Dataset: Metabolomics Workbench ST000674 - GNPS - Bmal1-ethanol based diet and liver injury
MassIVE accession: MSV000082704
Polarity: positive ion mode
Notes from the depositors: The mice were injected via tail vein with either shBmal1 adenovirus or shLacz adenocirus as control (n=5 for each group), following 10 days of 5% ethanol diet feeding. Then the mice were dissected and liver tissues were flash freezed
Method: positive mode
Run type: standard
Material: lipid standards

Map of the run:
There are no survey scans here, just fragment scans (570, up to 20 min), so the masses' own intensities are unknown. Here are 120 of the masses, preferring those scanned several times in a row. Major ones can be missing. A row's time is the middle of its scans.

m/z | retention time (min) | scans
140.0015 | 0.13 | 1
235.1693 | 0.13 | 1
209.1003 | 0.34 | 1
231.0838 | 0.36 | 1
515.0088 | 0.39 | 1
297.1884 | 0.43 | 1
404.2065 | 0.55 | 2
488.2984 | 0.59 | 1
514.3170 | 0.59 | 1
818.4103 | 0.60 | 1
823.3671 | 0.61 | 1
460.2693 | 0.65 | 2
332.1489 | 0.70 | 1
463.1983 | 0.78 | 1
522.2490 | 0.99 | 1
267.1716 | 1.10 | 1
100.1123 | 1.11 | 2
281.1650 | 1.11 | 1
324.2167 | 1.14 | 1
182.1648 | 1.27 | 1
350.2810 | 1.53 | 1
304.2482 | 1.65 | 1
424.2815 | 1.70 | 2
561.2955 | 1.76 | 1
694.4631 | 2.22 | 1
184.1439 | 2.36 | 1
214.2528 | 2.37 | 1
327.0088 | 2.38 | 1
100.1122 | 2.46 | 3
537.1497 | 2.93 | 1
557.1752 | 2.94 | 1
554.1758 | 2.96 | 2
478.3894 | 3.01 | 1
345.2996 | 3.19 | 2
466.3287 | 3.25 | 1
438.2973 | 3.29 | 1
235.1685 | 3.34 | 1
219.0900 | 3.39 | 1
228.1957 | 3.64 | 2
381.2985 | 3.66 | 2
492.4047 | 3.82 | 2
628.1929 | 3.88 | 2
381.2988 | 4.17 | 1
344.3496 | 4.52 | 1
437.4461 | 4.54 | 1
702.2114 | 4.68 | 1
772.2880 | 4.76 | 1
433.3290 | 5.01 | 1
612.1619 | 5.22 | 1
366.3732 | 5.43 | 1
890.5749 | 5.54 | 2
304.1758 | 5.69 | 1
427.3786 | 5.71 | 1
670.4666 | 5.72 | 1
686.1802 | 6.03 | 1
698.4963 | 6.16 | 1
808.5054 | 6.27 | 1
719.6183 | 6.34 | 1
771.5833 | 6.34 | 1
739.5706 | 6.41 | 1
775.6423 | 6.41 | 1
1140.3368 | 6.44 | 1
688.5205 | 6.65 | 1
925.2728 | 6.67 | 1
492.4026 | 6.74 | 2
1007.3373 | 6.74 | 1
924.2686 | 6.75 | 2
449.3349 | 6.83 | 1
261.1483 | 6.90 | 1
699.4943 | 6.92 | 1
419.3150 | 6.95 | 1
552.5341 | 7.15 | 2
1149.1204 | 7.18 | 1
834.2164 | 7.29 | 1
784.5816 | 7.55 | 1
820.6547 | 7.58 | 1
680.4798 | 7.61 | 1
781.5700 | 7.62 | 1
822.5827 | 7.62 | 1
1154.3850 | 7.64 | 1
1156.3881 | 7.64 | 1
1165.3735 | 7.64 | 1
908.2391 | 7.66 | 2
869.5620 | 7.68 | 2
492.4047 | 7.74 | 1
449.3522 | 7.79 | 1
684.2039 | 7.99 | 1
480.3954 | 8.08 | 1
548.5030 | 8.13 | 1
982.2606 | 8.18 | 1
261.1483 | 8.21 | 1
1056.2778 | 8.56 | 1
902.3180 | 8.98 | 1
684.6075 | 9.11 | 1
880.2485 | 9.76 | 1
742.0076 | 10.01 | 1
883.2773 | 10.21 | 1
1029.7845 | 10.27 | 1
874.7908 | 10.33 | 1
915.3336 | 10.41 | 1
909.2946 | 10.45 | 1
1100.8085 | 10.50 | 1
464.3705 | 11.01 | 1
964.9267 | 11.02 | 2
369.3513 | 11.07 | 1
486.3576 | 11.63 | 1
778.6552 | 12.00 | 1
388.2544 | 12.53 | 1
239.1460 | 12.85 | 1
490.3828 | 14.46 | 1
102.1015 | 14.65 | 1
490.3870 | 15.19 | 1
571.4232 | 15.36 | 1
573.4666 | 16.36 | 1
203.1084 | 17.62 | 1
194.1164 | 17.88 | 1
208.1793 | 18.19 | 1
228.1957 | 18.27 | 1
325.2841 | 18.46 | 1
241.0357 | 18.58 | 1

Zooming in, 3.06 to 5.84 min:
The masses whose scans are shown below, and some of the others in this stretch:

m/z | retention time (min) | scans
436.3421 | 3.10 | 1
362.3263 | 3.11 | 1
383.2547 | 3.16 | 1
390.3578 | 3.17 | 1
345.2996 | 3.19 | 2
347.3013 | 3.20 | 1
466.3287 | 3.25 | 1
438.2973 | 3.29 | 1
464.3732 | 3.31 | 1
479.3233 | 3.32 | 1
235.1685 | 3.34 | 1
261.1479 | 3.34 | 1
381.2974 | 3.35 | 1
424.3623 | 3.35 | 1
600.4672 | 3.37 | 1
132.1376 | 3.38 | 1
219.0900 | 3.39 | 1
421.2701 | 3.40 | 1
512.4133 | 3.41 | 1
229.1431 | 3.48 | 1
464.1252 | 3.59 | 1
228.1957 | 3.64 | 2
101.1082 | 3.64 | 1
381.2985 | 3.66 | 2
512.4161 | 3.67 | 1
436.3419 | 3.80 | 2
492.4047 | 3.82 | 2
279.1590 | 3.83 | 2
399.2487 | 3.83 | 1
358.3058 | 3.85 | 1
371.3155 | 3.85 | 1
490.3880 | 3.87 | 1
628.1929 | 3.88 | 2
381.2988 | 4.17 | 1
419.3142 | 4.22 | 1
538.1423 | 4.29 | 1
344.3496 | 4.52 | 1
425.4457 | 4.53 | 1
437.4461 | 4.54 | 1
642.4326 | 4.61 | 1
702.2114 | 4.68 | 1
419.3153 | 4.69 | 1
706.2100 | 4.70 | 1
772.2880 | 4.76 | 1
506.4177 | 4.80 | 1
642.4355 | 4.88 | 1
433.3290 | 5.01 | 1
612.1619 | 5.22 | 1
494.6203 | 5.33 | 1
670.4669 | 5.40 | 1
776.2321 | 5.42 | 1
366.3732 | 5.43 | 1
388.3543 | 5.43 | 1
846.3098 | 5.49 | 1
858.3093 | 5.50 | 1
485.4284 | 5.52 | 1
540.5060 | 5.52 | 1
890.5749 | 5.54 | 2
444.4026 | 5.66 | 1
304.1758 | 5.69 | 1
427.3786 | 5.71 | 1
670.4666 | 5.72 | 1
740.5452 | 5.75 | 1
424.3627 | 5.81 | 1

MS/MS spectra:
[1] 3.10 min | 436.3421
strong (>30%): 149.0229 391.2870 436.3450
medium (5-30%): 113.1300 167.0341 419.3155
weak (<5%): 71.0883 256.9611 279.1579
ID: Fragment formulas: 419.3155 C26H43O4+, 391.2870 C24H39O4+, 149.0229 C8H5O3+. C26H46NO4+; most likely C26H42O4 as [M+NH4]+. No structure assigned. Likely class: Benzene and substituted derivatives.

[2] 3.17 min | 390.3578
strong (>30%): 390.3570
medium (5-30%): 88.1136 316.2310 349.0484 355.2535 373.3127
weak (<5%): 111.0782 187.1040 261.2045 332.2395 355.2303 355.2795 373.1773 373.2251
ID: By mass alone: 88.1136 C5H14N+. Formula: undetermined. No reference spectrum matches.

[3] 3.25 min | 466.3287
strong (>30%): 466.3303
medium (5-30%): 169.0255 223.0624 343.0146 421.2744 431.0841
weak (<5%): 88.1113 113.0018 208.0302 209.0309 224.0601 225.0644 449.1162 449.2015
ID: Precursor loses C2H7N to 421.2744. By mass alone: 88.1113 C5H14N+. Formula: undetermined. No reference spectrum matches.

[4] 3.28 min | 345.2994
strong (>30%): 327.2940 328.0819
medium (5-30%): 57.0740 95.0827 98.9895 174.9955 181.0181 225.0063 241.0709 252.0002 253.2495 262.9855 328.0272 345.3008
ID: Ion formula probably C20H41O4+. This scan alone may not settle the call. Much of the strong signal is not assigned to this ion.

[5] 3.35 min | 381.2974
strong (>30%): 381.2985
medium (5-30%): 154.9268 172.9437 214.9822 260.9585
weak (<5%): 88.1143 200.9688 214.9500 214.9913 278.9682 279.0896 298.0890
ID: Ion formula probably C21H42NaO4+. Another ion of the same compound would help confirm this.

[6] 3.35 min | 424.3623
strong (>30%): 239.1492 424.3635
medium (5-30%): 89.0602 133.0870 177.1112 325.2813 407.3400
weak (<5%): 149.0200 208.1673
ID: Assigned ions: 407.3400 C22H47O6+, 239.1492 C10H23O6+. Laureth-5, CCCCCCCCCCCCOCCOCCOCCOCCOCCO or a close isomer (C22H46O6, [M+NH4]+). Likely class: Organooxygen compounds.
Possible structures for C22H46O6 [M+NH4]+ (probability):
  39% Laureth-5, CCCCCCCCCCCCOCCOCCOCCOCCOCCO
  4% CCCCCCCCCCC(C)OCCOCCOCCOCCOCCO
  57% other

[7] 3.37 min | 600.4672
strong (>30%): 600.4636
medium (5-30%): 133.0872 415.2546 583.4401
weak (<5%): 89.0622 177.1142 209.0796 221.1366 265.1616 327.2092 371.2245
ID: Precursor loses NH3 to 583.4401. Peaks explained: 583.4401 C30H63O10+, 415.2546 C18H39O10+. Likely Polidocanol, CCCCCCCCCCCCOCCOCCOCCOCCOCCOCCOCCOCCOCCO or a close isomer (C30H62O10, [M+NH4]+). Likely class: Organooxygen compounds.

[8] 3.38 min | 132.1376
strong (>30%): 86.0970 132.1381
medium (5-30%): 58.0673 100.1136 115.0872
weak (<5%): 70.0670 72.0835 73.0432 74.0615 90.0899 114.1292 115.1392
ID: Assigned product ions: 100.1136 C6H14N+, 86.0970 C5H12N+. C7H18NO+; most likely C7H17NO as [M+H]+. No structure assigned. Likely class: Organonitrogen compounds.

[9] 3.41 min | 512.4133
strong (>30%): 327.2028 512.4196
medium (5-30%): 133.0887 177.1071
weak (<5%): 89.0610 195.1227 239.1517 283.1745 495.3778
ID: Fragments: 327.2028 C14H31O8+, 283.1745 C12H27O7+. The ion is C26H58NO8+. Likely class: Organooxygen compounds.

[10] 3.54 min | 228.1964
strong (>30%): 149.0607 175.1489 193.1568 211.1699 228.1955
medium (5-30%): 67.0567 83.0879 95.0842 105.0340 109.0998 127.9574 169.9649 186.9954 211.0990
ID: Precursor loses NH3 to 211.1699. Assigned product ions: 211.1699 C13H23O2+, 175.1489 C13H19+, 109.0998 C8H13+, 95.0842 C7H11+. The ion is C13H26NO2+.

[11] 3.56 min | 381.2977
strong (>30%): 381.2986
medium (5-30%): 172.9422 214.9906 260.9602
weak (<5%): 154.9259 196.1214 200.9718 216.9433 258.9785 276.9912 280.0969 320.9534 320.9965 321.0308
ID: Ion formula probably C21H42NaO4+. Another ion of the same compound would help confirm this.

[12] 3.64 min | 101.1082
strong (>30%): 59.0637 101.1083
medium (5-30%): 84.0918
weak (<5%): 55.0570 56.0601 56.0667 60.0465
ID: Ion formula probably C5H13N2+. Possibly formed in the source.

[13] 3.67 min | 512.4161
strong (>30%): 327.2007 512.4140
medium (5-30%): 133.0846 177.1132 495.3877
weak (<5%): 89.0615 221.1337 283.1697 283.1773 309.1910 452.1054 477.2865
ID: C26H58NO8+; most likely C26H54O8 as [M+NH4]+. No structure assigned. Likely class: Organooxygen compounds.
Possible structures for C26H54O8 [M+NH4]+ (probability):
  14% Dodecylheptaglycol, CCCCCCCCCCCCOCCOCCOCCOCCOCCOCCOCCO
  7% CCCCCCCCCCC(C)OCCOCCOCCOCCOCCOCCOCCO (in silico)
  6% CCCCCCCC(CCCC)OCCOCCOCCOCCOCCOCCOCCO
  73% other

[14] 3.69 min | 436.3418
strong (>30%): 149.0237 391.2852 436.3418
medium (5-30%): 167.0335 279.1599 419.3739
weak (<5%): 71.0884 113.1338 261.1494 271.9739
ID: Assigned product ions: 391.2852 C24H39O4+, 279.1599 C16H23O4+, 167.0335 C8H7O4+, 149.0237 C8H5O3+, 113.1338 C8H17+. C26H46NO4+; most likely C26H42O4 as [M+NH4]+. No structure assigned. Likely class: Benzene and substituted derivatives.

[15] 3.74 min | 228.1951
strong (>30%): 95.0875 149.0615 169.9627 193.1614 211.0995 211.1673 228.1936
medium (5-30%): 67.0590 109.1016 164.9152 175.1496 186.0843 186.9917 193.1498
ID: Precursor loses NH3 to 211.1673. Fragment formulas: 211.1673 C13H23O2+, 175.1496 C13H19+, 109.1016 C8H13+. C13H26NO2+; most likely C13H25NO2 as [M+H]+. No structure assigned.

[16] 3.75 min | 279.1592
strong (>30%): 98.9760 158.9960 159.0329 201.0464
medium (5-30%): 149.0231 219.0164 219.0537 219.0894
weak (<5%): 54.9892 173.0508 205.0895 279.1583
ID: Probably not a sample metabolite as such: calcium adduct ion, CaC10H27N2O4+.

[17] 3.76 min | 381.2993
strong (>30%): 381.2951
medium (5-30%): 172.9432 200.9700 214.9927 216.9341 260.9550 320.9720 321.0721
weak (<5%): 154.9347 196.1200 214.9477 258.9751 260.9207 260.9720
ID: Ion formula probably C21H42NaO4+. Another ion of the same compound would help confirm this.

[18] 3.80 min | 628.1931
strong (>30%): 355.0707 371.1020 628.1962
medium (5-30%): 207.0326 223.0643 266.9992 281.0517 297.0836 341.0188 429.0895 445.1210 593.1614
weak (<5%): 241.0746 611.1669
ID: Formula: undetermined. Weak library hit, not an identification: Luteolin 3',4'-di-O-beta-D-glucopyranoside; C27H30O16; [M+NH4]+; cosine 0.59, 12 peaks.

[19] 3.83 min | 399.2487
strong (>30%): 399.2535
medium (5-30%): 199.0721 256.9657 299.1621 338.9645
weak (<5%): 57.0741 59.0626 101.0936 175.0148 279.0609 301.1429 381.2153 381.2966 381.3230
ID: Likely Tri(butoxyethyl)phosphate, CCCCOCCOP(=O)(OCCOCCCC)OCCOCCCC or a close isomer (C18H39O7P, [M+H]+).
Possible structures for C18H39O7P [M+H]+ (probability):
  40% Tri(butoxyethyl)phosphate, CCCCOCCOP(=O)(OCCOCCCC)OCCOCCCC
  60% other

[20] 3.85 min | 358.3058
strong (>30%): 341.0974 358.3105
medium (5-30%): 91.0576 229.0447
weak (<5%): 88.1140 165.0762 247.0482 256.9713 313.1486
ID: Ion formula probably C22H41NNaO+. Another ion of the same compound would help confirm this. Much of the strong signal is not assigned to this ion.

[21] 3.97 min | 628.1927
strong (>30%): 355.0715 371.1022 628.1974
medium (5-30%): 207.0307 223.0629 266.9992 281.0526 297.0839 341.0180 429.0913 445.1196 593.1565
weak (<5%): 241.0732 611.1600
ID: Formula: undetermined. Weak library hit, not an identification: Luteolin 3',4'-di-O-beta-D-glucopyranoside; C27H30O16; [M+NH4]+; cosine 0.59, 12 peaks.

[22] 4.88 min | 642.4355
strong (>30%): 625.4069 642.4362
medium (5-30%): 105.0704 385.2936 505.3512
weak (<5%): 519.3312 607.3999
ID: Precursor loses NH3 to 625.4069. Assigned ions: 625.4069 C38H57O7+, 505.3512 C30H49O6+, 105.0704 C8H9+. Ion formula probably C38H60NO7+.
Possible structures for C38H56O7 [M+NH4]+ (probability):
  10% CCCCCCCCCCCCCCCC(=O)OCC(O)C1OC(c2ccc(C)cc2)OC2COC(c3ccc(C)cc3)OC21 (in silico)
  90% other

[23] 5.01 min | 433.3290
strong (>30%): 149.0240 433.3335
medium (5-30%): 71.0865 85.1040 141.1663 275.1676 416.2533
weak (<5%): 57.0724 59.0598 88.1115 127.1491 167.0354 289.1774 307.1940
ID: Fragment formulas: 149.0240 C8H5O3+, 71.0865 C5H11+. C27H45O4+; most likely C27H44O4 as [M+H]+. No structure assigned. Likely class: Benzene and substituted derivatives.
Possible structures for C27H44O4 [M+H]+ (probability):
  14% 2-O-decyl 1-O-nonyl benzene-1,2-dicarboxylate, CCCCCCCCCCOC(=O)c1ccccc1C(=O)OCCCCCCCCC
  86% other

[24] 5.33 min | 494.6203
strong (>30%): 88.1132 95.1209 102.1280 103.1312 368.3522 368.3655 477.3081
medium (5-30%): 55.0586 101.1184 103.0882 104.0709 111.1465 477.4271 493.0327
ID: By mass alone: 104.0709 C4H10NO2+, 103.0882 C4H11N2O+, 102.1280 C6H16N+, 88.1132 C5H14N+. Formula: undetermined. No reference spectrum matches.

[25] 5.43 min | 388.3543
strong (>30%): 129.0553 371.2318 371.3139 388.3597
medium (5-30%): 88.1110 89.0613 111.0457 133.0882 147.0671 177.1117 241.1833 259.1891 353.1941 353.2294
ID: By mass alone: 111.0457 C6H7O2+, 89.0613 C4H9O2+, 88.1110 C5H14N+. Commonly read as 89.0613 (polyethylene glycol unit), though other structures fit. Formula: undetermined. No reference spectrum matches.

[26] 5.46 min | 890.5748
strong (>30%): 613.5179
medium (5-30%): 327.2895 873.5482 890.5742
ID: Fragments: 873.5482 C46H82O13P+, 327.2895 C20H39O3+. C46H85NO13P+; most likely C46H81O13P as [M+NH4]+. No structure assigned. Likely class: Glycerophospholipids.

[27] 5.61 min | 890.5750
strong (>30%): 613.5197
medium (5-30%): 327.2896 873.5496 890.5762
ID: Assigned product ions: 873.5496 C46H82O13P+, 613.5197 C40H69O4+, 327.2896 C20H39O3+. C46H85NO13P+; most likely C46H81O13P as [M+NH4]+. No structure assigned. Likely class: Glycerophospholipids.

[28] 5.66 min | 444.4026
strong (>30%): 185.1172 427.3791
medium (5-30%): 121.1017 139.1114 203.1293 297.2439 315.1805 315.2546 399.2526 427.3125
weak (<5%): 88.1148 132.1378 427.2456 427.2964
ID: Fragment formulas: 427.3791 C26H51O4+, 315.2546 C18H35O4+, 185.1172 C10H17O3+. C26H54NO4+; most likely C26H50O4 as [M+NH4]+. No structure assigned. Likely class: Fatty Acyls.

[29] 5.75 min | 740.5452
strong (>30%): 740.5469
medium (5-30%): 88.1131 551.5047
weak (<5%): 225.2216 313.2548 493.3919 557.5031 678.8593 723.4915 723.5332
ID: The ion is best explained as C38H79NO10P+.

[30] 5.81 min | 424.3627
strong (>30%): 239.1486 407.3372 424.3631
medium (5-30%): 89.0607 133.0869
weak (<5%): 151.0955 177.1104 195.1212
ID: Peaks explained: 407.3372 C22H47O6+, 239.1486 C10H23O6+. Laureth-5, CCCCCCCCCCCCOCCOCCOCCOCCOCCO or a close isomer (C22H46O6, [M+NH4]+). Likely class: Organooxygen compounds.
Possible structures for C22H46O6 [M+NH4]+ (probability):
  39% Laureth-5, CCCCCCCCCCCCOCCOCCOCCOCCOCCO
  4% CCCCCCCCCCC(C)OCCOCCOCCOCCOCCO
  57% other

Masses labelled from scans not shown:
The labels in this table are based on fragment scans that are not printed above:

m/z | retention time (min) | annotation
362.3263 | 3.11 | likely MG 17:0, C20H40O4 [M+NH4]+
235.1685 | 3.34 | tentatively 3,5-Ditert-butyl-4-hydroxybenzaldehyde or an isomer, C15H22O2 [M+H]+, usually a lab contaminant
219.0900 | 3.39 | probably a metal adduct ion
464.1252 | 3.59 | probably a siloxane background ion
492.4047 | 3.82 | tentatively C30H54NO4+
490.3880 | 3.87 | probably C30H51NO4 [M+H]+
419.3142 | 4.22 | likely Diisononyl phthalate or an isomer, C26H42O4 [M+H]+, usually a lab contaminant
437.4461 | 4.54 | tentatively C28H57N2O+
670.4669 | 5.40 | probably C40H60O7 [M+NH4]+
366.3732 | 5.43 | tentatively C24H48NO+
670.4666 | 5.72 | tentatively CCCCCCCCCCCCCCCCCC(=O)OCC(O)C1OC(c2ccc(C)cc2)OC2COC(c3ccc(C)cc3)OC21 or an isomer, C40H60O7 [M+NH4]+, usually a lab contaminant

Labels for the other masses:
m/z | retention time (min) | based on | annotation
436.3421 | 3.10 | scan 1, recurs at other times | probably C26H42O4 [M+NH4]+ (perhaps background, or a peak's tail)
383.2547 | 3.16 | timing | probably [M+K]+ of the molecule that gives 362.3263 (likely MG 17:0)
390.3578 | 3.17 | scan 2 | unlabelled
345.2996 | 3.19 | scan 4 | tentatively C20H41O4+ (the spectrum may be mixed)
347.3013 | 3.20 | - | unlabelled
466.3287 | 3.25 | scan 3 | unlabelled
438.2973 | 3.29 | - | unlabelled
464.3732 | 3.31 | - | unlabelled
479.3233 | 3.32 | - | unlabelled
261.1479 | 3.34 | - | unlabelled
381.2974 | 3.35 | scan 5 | tentatively C21H42NaO4+
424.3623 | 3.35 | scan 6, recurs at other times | Laureth-5 or an isomer, C22H46O6 [M+NH4]+, usually a lab contaminant (perhaps background, or a peak's tail)
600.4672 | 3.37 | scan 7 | likely Polidocanol or an isomer, C30H62O10 [M+NH4]+, usually a lab contaminant
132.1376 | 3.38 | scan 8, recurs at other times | probably C7H17NO [M+H]+ (perhaps background, or a peak's tail)
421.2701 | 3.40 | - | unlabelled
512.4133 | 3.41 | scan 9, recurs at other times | C26H58NO8+ (perhaps background, or a peak's tail)
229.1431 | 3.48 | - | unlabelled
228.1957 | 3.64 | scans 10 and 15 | probably C13H25NO2 [M+H]+
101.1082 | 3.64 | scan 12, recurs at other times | tentatively C5H13N2+ (perhaps background, or a peak's tail)
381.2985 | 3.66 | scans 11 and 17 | tentatively C21H42NaO4+
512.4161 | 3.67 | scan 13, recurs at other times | probably C26H54O8 [M+NH4]+ (perhaps background, or a peak's tail)
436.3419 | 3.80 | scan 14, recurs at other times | probably C26H42O4 [M+NH4]+ (perhaps background, or a peak's tail)
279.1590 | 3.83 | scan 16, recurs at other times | probably a calcium adduct ion (perhaps background, or a peak's tail)
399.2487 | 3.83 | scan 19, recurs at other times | likely Tri(butoxyethyl)phosphate or an isomer, C18H39O7P [M+H]+, usually a lab contaminant (perhaps background, or a peak's tail)
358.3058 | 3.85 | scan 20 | tentatively C22H41NNaO+ (the spectrum may be mixed)
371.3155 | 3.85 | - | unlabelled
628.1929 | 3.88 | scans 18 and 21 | unlabelled
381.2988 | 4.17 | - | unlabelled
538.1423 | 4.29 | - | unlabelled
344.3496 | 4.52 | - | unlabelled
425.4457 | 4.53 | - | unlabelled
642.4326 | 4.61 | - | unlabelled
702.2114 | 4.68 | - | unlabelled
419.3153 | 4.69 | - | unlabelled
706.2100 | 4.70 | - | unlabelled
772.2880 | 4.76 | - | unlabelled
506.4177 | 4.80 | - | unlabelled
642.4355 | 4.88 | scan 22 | tentatively C38H60NO7+
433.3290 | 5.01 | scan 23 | probably C27H44O4 [M+H]+
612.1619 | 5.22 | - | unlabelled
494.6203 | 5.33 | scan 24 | unlabelled
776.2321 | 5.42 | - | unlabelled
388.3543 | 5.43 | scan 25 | unlabelled
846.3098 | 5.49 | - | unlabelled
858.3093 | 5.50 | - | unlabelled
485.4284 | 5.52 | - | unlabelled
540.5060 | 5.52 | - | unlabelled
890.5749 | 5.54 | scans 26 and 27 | probably C46H81O13P [M+NH4]+
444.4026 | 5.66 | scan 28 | probably C26H50O4 [M+NH4]+
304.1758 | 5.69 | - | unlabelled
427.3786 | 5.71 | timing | probably [M+H]+ of the molecule that gives 444.4026 (C26H50O4)
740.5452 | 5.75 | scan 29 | C38H79NO10P+
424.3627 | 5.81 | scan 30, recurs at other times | Laureth-5 or an isomer, C22H46O6 [M+NH4]+, usually a lab contaminant (perhaps background, or a peak's tail)

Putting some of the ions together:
- At 3.11 min, 2 masses probably come from one molecule, likely MG 17:0 (C20H40O4): 362.3263 [M+NH4]+ and 383.2547 [M+K]+.
- At 5.66 min, 2 masses probably come from one molecule, C26H50O4: 444.4026 [M+NH4]+ and 427.3786 [M+H]+.